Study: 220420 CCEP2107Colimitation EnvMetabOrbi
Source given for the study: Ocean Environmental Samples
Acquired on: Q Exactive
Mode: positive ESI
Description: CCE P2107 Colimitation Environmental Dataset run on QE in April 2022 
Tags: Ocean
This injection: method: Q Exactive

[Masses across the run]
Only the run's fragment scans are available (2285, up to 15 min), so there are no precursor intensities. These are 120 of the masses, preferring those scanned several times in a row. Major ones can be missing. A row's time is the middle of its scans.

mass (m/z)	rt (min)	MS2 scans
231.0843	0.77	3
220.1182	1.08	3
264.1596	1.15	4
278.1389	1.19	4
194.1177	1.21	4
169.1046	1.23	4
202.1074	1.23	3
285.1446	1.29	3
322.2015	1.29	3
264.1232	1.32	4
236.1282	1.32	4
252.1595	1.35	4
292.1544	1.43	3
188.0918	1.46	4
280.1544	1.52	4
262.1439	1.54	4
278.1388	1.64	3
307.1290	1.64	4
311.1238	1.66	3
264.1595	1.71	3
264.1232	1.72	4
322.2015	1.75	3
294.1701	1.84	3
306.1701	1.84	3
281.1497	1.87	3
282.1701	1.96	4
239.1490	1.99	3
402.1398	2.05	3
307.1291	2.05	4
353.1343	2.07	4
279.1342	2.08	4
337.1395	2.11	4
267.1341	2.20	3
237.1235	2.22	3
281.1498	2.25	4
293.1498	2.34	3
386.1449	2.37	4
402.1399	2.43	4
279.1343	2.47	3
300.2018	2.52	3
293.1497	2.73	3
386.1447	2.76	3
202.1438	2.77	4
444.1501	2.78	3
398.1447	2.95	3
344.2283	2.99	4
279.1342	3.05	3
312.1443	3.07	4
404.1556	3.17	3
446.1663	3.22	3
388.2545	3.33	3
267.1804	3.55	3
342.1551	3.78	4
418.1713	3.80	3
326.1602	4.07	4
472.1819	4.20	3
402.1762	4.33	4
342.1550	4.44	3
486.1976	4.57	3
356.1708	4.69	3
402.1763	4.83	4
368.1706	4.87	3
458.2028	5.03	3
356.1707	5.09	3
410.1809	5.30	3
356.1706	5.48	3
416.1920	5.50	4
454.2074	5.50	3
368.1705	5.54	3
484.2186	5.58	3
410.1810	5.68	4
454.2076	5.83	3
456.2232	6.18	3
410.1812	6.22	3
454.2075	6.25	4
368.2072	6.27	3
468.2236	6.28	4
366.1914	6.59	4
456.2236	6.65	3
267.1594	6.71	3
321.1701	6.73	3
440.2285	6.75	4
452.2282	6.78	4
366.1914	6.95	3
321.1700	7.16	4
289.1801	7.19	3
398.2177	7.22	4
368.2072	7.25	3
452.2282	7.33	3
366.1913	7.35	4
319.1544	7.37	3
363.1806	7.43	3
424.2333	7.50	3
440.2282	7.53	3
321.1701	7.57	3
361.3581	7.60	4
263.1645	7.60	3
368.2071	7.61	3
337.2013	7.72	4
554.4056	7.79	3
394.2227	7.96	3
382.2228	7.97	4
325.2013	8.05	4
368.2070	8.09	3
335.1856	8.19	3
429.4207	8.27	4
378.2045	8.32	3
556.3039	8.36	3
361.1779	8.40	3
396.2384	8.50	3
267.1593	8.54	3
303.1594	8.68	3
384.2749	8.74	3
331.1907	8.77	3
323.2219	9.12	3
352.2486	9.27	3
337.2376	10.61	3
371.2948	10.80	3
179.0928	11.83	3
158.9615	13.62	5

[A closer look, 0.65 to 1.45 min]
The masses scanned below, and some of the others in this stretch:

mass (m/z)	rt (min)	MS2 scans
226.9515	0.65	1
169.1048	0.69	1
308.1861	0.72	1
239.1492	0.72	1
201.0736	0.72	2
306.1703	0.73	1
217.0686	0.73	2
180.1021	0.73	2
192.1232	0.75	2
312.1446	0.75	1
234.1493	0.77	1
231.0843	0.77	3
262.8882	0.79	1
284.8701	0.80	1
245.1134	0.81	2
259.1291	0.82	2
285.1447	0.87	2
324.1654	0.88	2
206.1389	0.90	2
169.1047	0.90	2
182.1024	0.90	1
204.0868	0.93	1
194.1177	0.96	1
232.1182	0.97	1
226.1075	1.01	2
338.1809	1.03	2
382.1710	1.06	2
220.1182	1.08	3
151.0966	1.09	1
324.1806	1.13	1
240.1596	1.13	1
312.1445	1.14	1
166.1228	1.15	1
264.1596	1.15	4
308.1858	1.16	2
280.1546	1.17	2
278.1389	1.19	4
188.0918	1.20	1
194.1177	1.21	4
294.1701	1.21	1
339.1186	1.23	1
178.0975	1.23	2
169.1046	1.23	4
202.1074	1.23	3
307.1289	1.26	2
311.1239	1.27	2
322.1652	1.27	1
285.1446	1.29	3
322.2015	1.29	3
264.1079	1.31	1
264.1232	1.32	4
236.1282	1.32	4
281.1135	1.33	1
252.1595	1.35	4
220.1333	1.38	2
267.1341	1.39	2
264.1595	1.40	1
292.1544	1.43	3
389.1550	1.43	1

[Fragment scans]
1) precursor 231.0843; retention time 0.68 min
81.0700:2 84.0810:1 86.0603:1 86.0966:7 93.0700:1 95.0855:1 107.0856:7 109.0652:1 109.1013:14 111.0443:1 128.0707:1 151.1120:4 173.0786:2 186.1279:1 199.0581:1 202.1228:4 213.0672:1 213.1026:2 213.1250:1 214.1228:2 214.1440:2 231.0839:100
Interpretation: Small ions: 128.0707 C6H10NO2+, 107.0856 C8H11+, 95.0855 C7H11+, 93.0700 C7H9+, 86.0603 C4H8NO+, 84.0810 C5H10N+, 81.0700 C6H9+.

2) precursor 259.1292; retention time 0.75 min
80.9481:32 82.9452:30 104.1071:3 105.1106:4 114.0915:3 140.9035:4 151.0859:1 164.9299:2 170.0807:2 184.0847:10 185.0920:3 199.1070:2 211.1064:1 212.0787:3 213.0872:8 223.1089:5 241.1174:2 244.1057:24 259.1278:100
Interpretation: C11H19N2O5+; most likely C11H18N2O5 as [M+H]+. No structure assigned.

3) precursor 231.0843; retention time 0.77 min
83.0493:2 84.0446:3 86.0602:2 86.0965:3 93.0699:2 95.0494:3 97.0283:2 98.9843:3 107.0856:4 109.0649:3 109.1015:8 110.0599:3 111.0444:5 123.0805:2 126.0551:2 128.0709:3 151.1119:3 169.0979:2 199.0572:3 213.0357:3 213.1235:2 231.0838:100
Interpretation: Neutral losses: CH4O to 199.0572. Small ions: 128.0709 C6H10NO2+, 126.0551 C6H8NO2+, 110.0599 C6H8NO+, 107.0856 C8H11+, 97.0283 C5H5O2+, 95.0494 C6H7O+, 93.0699 C7H9+, 86.0602 C4H8NO+, 84.0446 C4H6NO+. Often a marker: 84.0446 (glutamate or glutamine fragment); isomers are possible.

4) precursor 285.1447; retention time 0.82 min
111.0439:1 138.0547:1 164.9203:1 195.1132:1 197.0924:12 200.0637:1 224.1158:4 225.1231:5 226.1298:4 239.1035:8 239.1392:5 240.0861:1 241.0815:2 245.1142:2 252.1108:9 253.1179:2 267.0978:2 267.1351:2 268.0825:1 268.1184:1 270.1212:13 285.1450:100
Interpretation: [M+H]+ of C13H20N2O5, probably Palythene, CC=CNC1=C(OC)C(=NCC(=O)O)CC(O)(CO)C1. (p = 0.73). Class: Carboxylic acids and derivatives.
Peaks: m/z 285.1450 C13H21N2O5+ (precursor); m/z 270.1212 C12H18N2O5+•; m/z 268.1184 C13H18NO5+ (loss of NH3); m/z 267.1351 C13H19N2O4+ (loss of H2O); m/z 253.1179 C12H17N2O4+ (loss of CH4O); m/z 252.1108 C12H16N2O4+•; m/z 245.1142 C10H17N2O5+ (loss of C3H4); m/z 241.0815 C10H13N2O5+ (loss of C3H8); m/z 240.0861 C11H14NO5+ (loss of C2H7N); m/z 239.1392 C12H19N2O3+ (loss of CH2O2); m/z 239.1035 C11H15N2O4+ (loss of C2H6O); m/z 225.1231 C11H17N2O3+ (piece *N=C1CC(O)(CO)CC(NC=CC)=C1OC); m/z 224.1158 C11H16N2O3+•; m/z 197.0924 C9H13N2O3+ (loss of C4H8O2); m/z 195.1132 C10H15N2O2+ (loss of C3H6O3); m/z 138.0547 C7H8NO2+; m/z 111.0439 C6H7O2+
Chance of each structure for C13H20N2O5 [M+H]+: Palythene, CC=CNC1=C(OC)C(=NCC(=O)O)CC(O)(CO)C1 0.73; none of these 0.27

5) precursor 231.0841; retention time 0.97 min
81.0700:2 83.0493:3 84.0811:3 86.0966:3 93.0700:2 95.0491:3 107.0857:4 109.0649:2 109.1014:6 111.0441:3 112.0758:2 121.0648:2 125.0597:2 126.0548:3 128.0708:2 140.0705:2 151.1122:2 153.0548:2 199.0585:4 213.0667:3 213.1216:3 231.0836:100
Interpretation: Neutral losses: CH4O to 199.0585. Small ions: 140.0705 C7H10NO2+, 128.0708 C6H10NO2+, 126.0548 C6H8NO2+, 121.0648 C8H9O+, 112.0758 C6H10NO+, 107.0857 C8H11+, 95.0491 C6H7O+, 93.0700 C7H9+, 84.0811 C5H10N+, 81.0700 C6H9+. Often a marker: 84.0811 (lysine or pipecolate immonium); isomers are possible.

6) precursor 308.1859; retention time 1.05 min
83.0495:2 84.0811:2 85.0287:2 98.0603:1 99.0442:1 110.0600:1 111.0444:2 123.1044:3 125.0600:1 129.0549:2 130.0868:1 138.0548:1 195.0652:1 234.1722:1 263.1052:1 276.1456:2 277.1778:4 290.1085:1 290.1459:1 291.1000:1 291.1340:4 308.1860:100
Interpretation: The ion is C17H26NO4+. A better scan would help confirm this. (p = 0.97).
Peaks: m/z 308.1860 C17H26NO4+ (precursor); m/z 195.0652 C10H11O4+; m/z 138.0548 C7H8NO2+; m/z 130.0868 C6H12NO2+; m/z 129.0549 C6H9O3+; m/z 125.0600 C7H9O2+; m/z 111.0444 C6H7O2+; m/z 110.0600 C6H8NO+; m/z 99.0442 C5H7O2+; m/z 98.0603 C5H8NO+; m/z 85.0287 C4H5O2+; m/z 84.0811 C5H10N+; m/z 83.0495 C5H7O+

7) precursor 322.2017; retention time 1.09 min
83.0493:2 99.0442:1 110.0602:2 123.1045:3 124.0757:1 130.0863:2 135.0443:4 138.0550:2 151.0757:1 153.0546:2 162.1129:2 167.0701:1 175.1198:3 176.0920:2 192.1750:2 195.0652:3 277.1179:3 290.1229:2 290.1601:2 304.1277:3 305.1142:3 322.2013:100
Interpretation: Tentative composition C18H28NO4+. (p = 0.79).
Peaks: m/z 322.2013 C18H28NO4+ (precursor); m/z 195.0652 C10H11O4+; m/z 192.1750 C13H22N+; m/z 176.0920 C7H14NO4+; m/z 167.0701 C9H11O3+; m/z 162.1129 C7H16NO3+; m/z 153.0546 C8H9O3+; m/z 151.0757 C9H11O2+; m/z 138.0550 C7H8NO2+; m/z 135.0443 C8H7O2+; m/z 130.0863 C6H12NO2+; m/z 124.0757 C7H10NO+; m/z 110.0602 C6H8NO+; m/z 99.0442 C5H7O2+; m/z 83.0493 C5H7O+

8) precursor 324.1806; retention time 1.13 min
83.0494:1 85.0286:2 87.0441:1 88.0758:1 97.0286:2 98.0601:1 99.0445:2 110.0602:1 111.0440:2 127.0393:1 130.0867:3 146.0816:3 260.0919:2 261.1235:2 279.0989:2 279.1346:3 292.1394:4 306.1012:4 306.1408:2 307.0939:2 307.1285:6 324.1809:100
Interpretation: Tentative composition C17H26NO5+. Another ion of the same compound would help confirm this. (p = 0.82).
Peaks: m/z 324.1809 C17H26NO5+ (precursor); m/z 146.0816 C6H12NO3+; m/z 130.0867 C6H12NO2+; m/z 127.0393 C6H7O3+; m/z 111.0440 C6H7O2+; m/z 110.0602 C6H8NO+; m/z 99.0445 C5H7O2+; m/z 98.0601 C5H8NO+; m/z 97.0286 C5H5O2+; m/z 88.0758 C4H10NO+; m/z 87.0441 C4H7O2+; m/z 85.0286 C4H5O2+; m/z 83.0494 C5H7O+

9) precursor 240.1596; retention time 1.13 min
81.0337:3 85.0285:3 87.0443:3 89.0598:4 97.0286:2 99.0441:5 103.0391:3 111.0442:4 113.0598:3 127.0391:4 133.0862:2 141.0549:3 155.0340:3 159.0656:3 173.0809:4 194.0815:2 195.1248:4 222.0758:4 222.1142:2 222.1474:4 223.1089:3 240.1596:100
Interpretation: C13H22NO3+; most likely C13H21NO3 as [M+H]+. No structure assigned. (p = 0.77).
Peaks: m/z 240.1596 C13H22NO3+ (precursor); m/z 195.1248 C11H17NO2+•; m/z 141.0549 C7H9O3+ (loss of C6H13N); m/z 127.0391 C6H7O3+; m/z 113.0598 C6H9O2+; m/z 111.0442 C6H7O2+; m/z 103.0391 C4H7O3+; m/z 99.0441 C5H7O2+; m/z 97.0286 C5H5O2+; m/z 87.0443 C4H7O2+; m/z 85.0285 C4H5O2+; m/z 81.0337 C5H5O+

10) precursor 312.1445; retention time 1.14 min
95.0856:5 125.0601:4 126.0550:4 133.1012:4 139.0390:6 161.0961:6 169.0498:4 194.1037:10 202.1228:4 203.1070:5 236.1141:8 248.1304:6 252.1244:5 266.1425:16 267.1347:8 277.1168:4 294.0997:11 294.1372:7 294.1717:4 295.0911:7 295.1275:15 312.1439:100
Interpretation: C15H22NO6+; most likely C15H21NO6 as [M+H]+. No structure assigned. A better scan would help confirm this. (p = 0.88).
Peaks: m/z 312.1439 C15H22NO6+ (precursor); m/z 236.1141 C9H18NO6+ (loss of C6H4); m/z 203.1070 C13H15O2+; m/z 202.1228 C13H16NO+; m/z 169.0498 C8H9O4+; m/z 161.0961 C11H13O+; m/z 139.0390 C7H7O3+; m/z 133.1012 C10H13+; m/z 126.0550 C6H8NO2+; m/z 125.0601 C7H9O2+; m/z 95.0856 C7H11+
Chance of each structure for C15H21NO6 [M+H]+: Domoic acid, CC(=CC=CC(C)C(=O)O)C1CNC(C(=O)O)C1CC(=O)O 0.13; none of these 0.87

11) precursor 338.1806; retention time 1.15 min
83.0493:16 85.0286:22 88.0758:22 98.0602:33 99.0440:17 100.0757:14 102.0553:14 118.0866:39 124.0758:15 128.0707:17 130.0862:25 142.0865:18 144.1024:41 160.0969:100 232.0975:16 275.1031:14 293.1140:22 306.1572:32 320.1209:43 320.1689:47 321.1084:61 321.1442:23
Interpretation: C14H28NO8+; most likely C14H27NO8 as [M+H]+. No structure assigned. (p = 0.86).
Peaks: m/z 160.0969 C7H14NO3+; m/z 144.1024 C7H14NO2+; m/z 142.0865 C7H12NO2+; m/z 130.0862 C6H12NO2+; m/z 128.0707 C6H10NO2+; m/z 124.0758 C7H10NO+; m/z 118.0866 C5H12NO2+; m/z 102.0553 C4H8NO2+; m/z 100.0757 C5H10NO+; m/z 99.0440 C5H7O2+; m/z 98.0602 C5H8NO+; m/z 88.0758 C4H10NO+; m/z 85.0286 C4H5O2+; m/z 83.0493 C5H7O+

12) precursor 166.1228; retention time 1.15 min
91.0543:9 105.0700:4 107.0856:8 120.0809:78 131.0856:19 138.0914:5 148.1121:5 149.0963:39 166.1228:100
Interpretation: The ion is C10H16NO+. (p = 1.00).
Peaks: m/z 166.1228 C10H16NO+ (precursor); m/z 149.0963 C10H13O+ (loss of NH3); m/z 148.1121 C10H14N+ (loss of H2O); m/z 138.0914 C8H12NO+ (loss of C2H4); m/z 131.0856 C10H11+ (loss of H2O + NH3); m/z 120.0809 C8H10N+ (loss of C2H6O); m/z 107.0856 C8H11+ (loss of C2H5NO); m/z 105.0700 C8H9+ (loss of C2H7NO); m/z 91.0543 C7H7+ (loss of C3H9NO)

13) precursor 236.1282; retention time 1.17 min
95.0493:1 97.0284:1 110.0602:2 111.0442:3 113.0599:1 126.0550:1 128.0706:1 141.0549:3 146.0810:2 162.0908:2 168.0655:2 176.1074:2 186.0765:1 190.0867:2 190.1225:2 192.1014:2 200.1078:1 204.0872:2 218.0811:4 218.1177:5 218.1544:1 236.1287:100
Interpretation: C13H18NO3+; most likely C13H17NO3 as [M+H]+. No structure assigned. (p = 0.71).
Peaks: m/z 236.1287 C13H18NO3+ (precursor); m/z 218.1177 C13H16NO2+ (loss of H2O); m/z 200.1078 C13H14NO+ (loss of 2 H2O); m/z 192.1014 C11H14NO2+ (loss of C2H4O); m/z 190.1225 C12H16NO+ (loss of CH2O2); m/z 190.0867 C11H12NO2+ (loss of C2H6O); m/z 176.1074 C11H14NO+ (loss of C2H4O2); m/z 168.0655 C8H10NO3+ (loss of C5H8); m/z 162.0908 C10H12NO+ (loss of C3H6O2); m/z 146.0810 C6H12NO3+ (loss of C7H6); m/z 141.0549 C7H9O3+ (loss of C6H9N); m/z 128.0706 C6H10NO2+; m/z 126.0550 C6H8NO2+; m/z 113.0599 C6H9O2+; m/z 111.0442 C6H7O2+; m/z 110.0602 C6H8NO+; m/z 97.0284 C5H5O2+; m/z 95.0493 C6H7O+

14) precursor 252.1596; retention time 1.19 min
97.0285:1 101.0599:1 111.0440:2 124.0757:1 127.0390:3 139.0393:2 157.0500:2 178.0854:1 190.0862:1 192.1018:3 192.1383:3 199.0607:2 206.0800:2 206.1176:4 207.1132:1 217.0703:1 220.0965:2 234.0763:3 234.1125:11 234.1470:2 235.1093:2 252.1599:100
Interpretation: Tentative composition C14H22NO3+.

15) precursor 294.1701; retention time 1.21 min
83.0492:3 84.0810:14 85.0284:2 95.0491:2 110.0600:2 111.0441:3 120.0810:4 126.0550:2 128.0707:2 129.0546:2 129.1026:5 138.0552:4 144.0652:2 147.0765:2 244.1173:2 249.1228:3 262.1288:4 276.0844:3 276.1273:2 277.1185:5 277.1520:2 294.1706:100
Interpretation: Tentative composition C16H24NO4+. (p = 0.80).
Peaks: m/z 294.1706 C16H24NO4+ (precursor); m/z 144.0652 C6H10NO3+; m/z 138.0552 C7H8NO2+; m/z 129.0546 C6H9O3+; m/z 128.0707 C6H10NO2+; m/z 126.0550 C6H8NO2+; m/z 120.0810 C8H10N+; m/z 111.0441 C6H7O2+; m/z 110.0600 C6H8NO+; m/z 95.0491 C6H7O+; m/z 85.0284 C4H5O2+; m/z 84.0810 C5H10N+; m/z 83.0492 C5H7O+

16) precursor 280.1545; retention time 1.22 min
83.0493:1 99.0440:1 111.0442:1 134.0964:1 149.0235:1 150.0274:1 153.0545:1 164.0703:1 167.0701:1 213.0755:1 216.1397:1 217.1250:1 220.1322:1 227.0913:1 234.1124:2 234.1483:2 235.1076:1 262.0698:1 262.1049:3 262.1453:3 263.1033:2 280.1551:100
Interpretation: Tentative composition C15H22NO4+. (p = 0.90).
Peaks: m/z 280.1551 C15H22NO4+ (precursor); m/z 234.1483 C14H20NO2+ (loss of CH2O2); m/z 234.1124 C13H16NO3+ (loss of C2H6O); m/z 167.0701 C9H11O3+; m/z 164.0703 C9H10NO2+; m/z 153.0545 C8H9O3+; m/z 149.0235 C8H5O3+; m/z 134.0964 C9H12N+; m/z 111.0442 C6H7O2+; m/z 99.0440 C5H7O2+; m/z 83.0493 C5H7O+

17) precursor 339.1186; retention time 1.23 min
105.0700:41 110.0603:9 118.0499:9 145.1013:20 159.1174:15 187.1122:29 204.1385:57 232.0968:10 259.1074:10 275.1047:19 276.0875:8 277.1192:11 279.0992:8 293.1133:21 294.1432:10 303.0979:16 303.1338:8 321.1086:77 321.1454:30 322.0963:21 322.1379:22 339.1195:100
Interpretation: C15H19N2O7+; most likely C15H18N2O7 as [M+H]+. No structure assigned. (p = 0.83).
Peaks: m/z 339.1195 C15H19N2O7+ (precursor); m/z 321.1086 C15H17N2O6+ (loss of H2O); m/z 303.0979 C15H15N2O5+ (loss of 2 H2O); m/z 293.1133 C14H17N2O5+ (loss of CH2O2); m/z 277.1192 C14H17N2O4+ (loss of CH2O3); m/z 276.0875 C14H14NO5+ (loss of CH5NO2); m/z 259.1074 C14H15N2O3+ (loss of CH4O4); m/z 232.0968 C13H14NO3+; m/z 204.1385 C13H18NO+; m/z 187.1122 C13H15O+; m/z 159.1174 C12H15+; m/z 145.1013 C11H13+; m/z 118.0499 C4H8NO3+; m/z 110.0603 C6H8NO+; m/z 105.0700 C8H9+

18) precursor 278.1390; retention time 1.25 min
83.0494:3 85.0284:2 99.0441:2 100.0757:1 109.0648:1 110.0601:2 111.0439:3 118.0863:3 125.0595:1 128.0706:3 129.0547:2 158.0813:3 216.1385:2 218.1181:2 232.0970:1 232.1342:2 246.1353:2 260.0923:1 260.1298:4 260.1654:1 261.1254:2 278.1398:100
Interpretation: The ion is C15H20NO4+. (p = 0.99).
Peaks: m/z 278.1398 C15H20NO4+ (precursor); m/z 232.1342 C14H18NO2+ (loss of CH2O2); m/z 232.0970 C13H14NO3+ (loss of C2H6O); m/z 218.1181 C13H16NO2+ (loss of C2H4O2); m/z 216.1385 C14H18NO+ (loss of CH2O3); m/z 158.0813 C7H12NO3+; m/z 129.0547 C6H9O3+; m/z 128.0706 C6H10NO2+; m/z 125.0595 C7H9O2+; m/z 118.0863 C5H12NO2+; m/z 111.0439 C6H7O2+; m/z 110.0601 C6H8NO+; m/z 109.0648 C7H9O+; m/z 100.0757 C5H10NO+; m/z 99.0441 C5H7O2+; m/z 85.0284 C4H5O2+; m/z 83.0494 C5H7O+

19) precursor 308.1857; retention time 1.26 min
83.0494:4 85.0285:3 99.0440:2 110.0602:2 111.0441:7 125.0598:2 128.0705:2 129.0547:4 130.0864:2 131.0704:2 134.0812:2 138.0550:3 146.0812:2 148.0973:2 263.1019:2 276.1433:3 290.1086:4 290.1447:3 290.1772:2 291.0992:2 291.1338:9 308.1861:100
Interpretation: Tentative composition C17H26NO4+. A better scan would help confirm this. (p = 0.79).
Peaks: m/z 308.1861 C17H26NO4+ (precursor); m/z 148.0973 C6H14NO3+; m/z 146.0812 C6H12NO3+; m/z 138.0550 C7H8NO2+; m/z 134.0812 C5H12NO3+; m/z 131.0704 C6H11O3+; m/z 130.0864 C6H12NO2+; m/z 129.0547 C6H9O3+; m/z 128.0705 C6H10NO2+; m/z 125.0598 C7H9O2+; m/z 111.0441 C6H7O2+; m/z 110.0602 C6H8NO+; m/z 99.0440 C5H7O2+; m/z 85.0285 C4H5O2+; m/z 83.0494 C5H7O+
Chance of each structure for C17H25NO4 [M+H]+: 9-Methylstreptimidone, CC=CC(C)=CC(C)C(=O)CC(O)CC1CC(=O)NC(=O)C1 0.13; none of these 0.87

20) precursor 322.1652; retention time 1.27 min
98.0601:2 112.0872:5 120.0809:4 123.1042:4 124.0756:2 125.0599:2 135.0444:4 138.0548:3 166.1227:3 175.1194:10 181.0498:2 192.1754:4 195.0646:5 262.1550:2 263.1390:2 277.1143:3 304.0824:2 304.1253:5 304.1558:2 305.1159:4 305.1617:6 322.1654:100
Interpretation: C17H24NO5+; most likely C17H23NO5 as [M+H]+. No structure assigned. A better scan would help confirm this. (p = 0.75).
Peaks: m/z 322.1654 C17H24NO5+ (precursor); m/z 305.1617 C17H23NO4+•; m/z 195.0646 C10H11O4+; m/z 192.1754 C13H22N+; m/z 181.0498 C9H9O4+; m/z 166.1227 C10H16NO+; m/z 138.0548 C7H8NO2+; m/z 135.0444 C8H7O2+; m/z 125.0599 C7H9O2+; m/z 124.0756 C7H10NO+; m/z 120.0809 C8H10N+; m/z 98.0601 C5H8NO+

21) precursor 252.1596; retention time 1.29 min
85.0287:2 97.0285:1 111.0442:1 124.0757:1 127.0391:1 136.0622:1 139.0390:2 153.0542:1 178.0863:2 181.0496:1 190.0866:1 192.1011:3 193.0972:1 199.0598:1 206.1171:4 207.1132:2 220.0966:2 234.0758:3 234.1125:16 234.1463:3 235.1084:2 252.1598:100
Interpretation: Tentative composition C14H22NO3+.

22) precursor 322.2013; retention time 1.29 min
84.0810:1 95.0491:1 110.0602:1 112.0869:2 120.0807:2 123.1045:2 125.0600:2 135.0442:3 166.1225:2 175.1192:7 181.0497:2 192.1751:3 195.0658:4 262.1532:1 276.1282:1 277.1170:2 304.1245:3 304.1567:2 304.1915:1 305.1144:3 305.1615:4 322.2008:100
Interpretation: Tentative composition C18H28NO4+. A better scan would help confirm this. (p = 0.80).
Peaks: m/z 322.2008 C18H28NO4+ (precursor); m/z 304.1915 C18H26NO3+ (loss of H2O); m/z 195.0658 C10H11O4+; m/z 192.1751 C13H22N+; m/z 181.0497 C9H9O4+; m/z 166.1225 C10H16NO+; m/z 135.0442 C8H7O2+; m/z 125.0600 C7H9O2+; m/z 120.0807 C8H10N+; m/z 110.0602 C6H8NO+; m/z 95.0491 C6H7O+; m/z 84.0810 C5H10N+

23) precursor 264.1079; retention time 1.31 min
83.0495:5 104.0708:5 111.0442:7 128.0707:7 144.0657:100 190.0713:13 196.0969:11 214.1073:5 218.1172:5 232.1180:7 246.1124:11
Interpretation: C10H18NO7+; most likely C10H17NO7 as [M+H]+. No structure assigned. (p = 0.75).
Peaks: m/z 190.0713 C7H12NO5+ (loss of C3H6O2); m/z 144.0657 C6H10NO3+; m/z 128.0707 C6H10NO2+; m/z 111.0442 C6H7O2+; m/z 104.0708 C4H10NO2+; m/z 83.0495 C5H7O+
Chance of each structure for C10H17NO7 [M+H]+: CC(O)C(NC(CCCC(=O)O)C(=O)O)C(=O)O 0.09; 2-acetamido-5-(2,3-dihydroxypropoxy)-5-oxopentanoic acid, CC(=O)NC(CCC(=O)OCC(O)CO)C(=O)O 0.08; none of these 0.83

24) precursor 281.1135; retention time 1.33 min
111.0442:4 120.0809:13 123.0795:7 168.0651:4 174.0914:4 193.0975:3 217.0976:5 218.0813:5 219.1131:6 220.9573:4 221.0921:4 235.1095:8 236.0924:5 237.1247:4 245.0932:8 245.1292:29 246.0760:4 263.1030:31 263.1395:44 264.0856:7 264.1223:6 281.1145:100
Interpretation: The ion is C13H17N2O5+. A better scan would help confirm this.

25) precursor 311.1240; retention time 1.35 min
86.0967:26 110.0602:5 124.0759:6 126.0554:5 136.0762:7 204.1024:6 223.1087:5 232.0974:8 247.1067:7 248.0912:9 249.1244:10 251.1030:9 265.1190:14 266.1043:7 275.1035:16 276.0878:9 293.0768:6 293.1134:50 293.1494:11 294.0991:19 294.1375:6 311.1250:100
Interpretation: C14H19N2O6+; most likely C14H18N2O6 as [M+H]+. No structure assigned. (p = 0.85).
Peaks: m/z 311.1250 C14H19N2O6+ (precursor); m/z 293.1134 C14H17N2O5+ (loss of H2O); m/z 276.0878 C14H14NO5+ (loss of H2O + NH3); m/z 275.1035 C14H15N2O4+ (loss of 2 H2O); m/z 265.1190 C13H17N2O4+ (loss of CH2O2); m/z 251.1030 C12H15N2O4+ (loss of C2H4O2); m/z 249.1244 C13H17N2O3+ (loss of CH2O3); m/z 248.0912 C13H14NO4+ (loss of CH5NO2); m/z 232.0974 C13H14NO3+ (loss of CH5NO3); m/z 223.1087 C11H15N2O3+ (loss of C3H4O3); m/z 204.1024 C12H14NO2+; m/z 136.0762 C8H10NO+; m/z 126.0554 C6H8NO2+; m/z 124.0759 C7H10NO+; m/z 110.0602 C6H8NO+; m/z 86.0967 C5H12N+

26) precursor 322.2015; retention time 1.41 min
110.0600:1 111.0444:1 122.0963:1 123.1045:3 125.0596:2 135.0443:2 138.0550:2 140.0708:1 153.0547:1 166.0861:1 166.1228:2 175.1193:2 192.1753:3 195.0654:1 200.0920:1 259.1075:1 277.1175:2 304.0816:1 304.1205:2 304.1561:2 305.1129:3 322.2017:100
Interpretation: C18H28NO4+; most likely C18H27NO4 as [M+H]+. No structure assigned. (p = 0.81).
Peaks: m/z 322.2017 C18H28NO4+ (precursor); m/z 200.0920 C9H14NO4+; m/z 195.0654 C10H11O4+; m/z 192.1753 C13H22N+; m/z 166.1228 C10H16NO+; m/z 166.0861 C9H12NO2+; m/z 153.0547 C8H9O3+; m/z 140.0708 C7H10NO2+; m/z 138.0550 C7H8NO2+; m/z 135.0443 C8H7O2+; m/z 125.0596 C7H9O2+; m/z 122.0963 C8H12N+; m/z 111.0444 C6H7O2+; m/z 110.0600 C6H8NO+

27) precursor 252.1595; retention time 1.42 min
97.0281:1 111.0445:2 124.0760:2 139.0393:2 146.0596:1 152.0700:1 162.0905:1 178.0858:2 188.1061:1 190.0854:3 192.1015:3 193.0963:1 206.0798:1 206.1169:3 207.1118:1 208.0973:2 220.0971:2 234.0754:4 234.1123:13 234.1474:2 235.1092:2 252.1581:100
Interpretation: Neutral losses: C2H6O to 206.1169. Small ions: 139.0393 C7H7O3+, 124.0760 C7H10NO+, 111.0445 C6H7O2+, 97.0281 C5H5O2+.

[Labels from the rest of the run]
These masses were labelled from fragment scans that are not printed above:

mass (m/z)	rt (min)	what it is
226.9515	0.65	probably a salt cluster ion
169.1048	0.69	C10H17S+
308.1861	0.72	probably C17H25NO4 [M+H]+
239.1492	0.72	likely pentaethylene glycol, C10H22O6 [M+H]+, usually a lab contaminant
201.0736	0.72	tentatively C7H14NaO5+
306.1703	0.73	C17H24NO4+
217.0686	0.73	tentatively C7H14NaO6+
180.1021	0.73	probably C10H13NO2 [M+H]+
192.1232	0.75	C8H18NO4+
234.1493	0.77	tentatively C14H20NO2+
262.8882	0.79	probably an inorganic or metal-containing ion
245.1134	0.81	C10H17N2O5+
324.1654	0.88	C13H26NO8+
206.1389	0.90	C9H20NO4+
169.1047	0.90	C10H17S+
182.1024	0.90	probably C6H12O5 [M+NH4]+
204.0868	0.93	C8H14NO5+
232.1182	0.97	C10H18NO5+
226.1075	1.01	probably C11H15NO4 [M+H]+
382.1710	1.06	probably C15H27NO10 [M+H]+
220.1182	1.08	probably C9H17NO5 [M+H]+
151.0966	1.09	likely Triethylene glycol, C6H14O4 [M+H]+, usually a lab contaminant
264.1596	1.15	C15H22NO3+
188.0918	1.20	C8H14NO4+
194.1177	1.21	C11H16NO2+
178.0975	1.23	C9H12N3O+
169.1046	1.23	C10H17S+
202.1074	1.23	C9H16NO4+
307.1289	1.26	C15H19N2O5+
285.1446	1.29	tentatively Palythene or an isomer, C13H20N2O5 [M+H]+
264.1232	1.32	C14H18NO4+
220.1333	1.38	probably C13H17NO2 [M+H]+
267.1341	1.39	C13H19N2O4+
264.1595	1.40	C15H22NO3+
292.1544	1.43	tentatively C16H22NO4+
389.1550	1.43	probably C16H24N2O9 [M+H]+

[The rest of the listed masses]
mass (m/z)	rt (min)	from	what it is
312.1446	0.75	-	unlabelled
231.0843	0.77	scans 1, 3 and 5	unlabelled
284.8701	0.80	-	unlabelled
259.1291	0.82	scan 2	probably C11H18N2O5 [M+H]+
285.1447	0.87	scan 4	likely Palythene, C13H20N2O5 [M+H]+
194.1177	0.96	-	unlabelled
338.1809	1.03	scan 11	probably C14H27NO8 [M+H]+
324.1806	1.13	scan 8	tentatively C17H26NO5+
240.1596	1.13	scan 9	probably C13H21NO3 [M+H]+
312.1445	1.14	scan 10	probably C15H21NO6 [M+H]+
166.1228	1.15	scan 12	C10H16NO+
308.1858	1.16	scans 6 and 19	probably C17H26NO4+
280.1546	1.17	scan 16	tentatively C15H22NO4+
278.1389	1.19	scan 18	C15H20NO4+
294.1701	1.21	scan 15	tentatively C16H24NO4+
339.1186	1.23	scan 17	probably C15H18N2O7 [M+H]+
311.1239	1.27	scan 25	probably C14H18N2O6 [M+H]+
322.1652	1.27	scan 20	probably C17H23NO5 [M+H]+
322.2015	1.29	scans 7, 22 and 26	probably C18H27NO4 [M+H]+
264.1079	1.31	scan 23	probably C10H17NO7 [M+H]+
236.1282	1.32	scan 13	probably C13H17NO3 [M+H]+
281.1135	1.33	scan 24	probably C13H17N2O5+
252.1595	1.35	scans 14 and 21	tentatively C14H22NO3+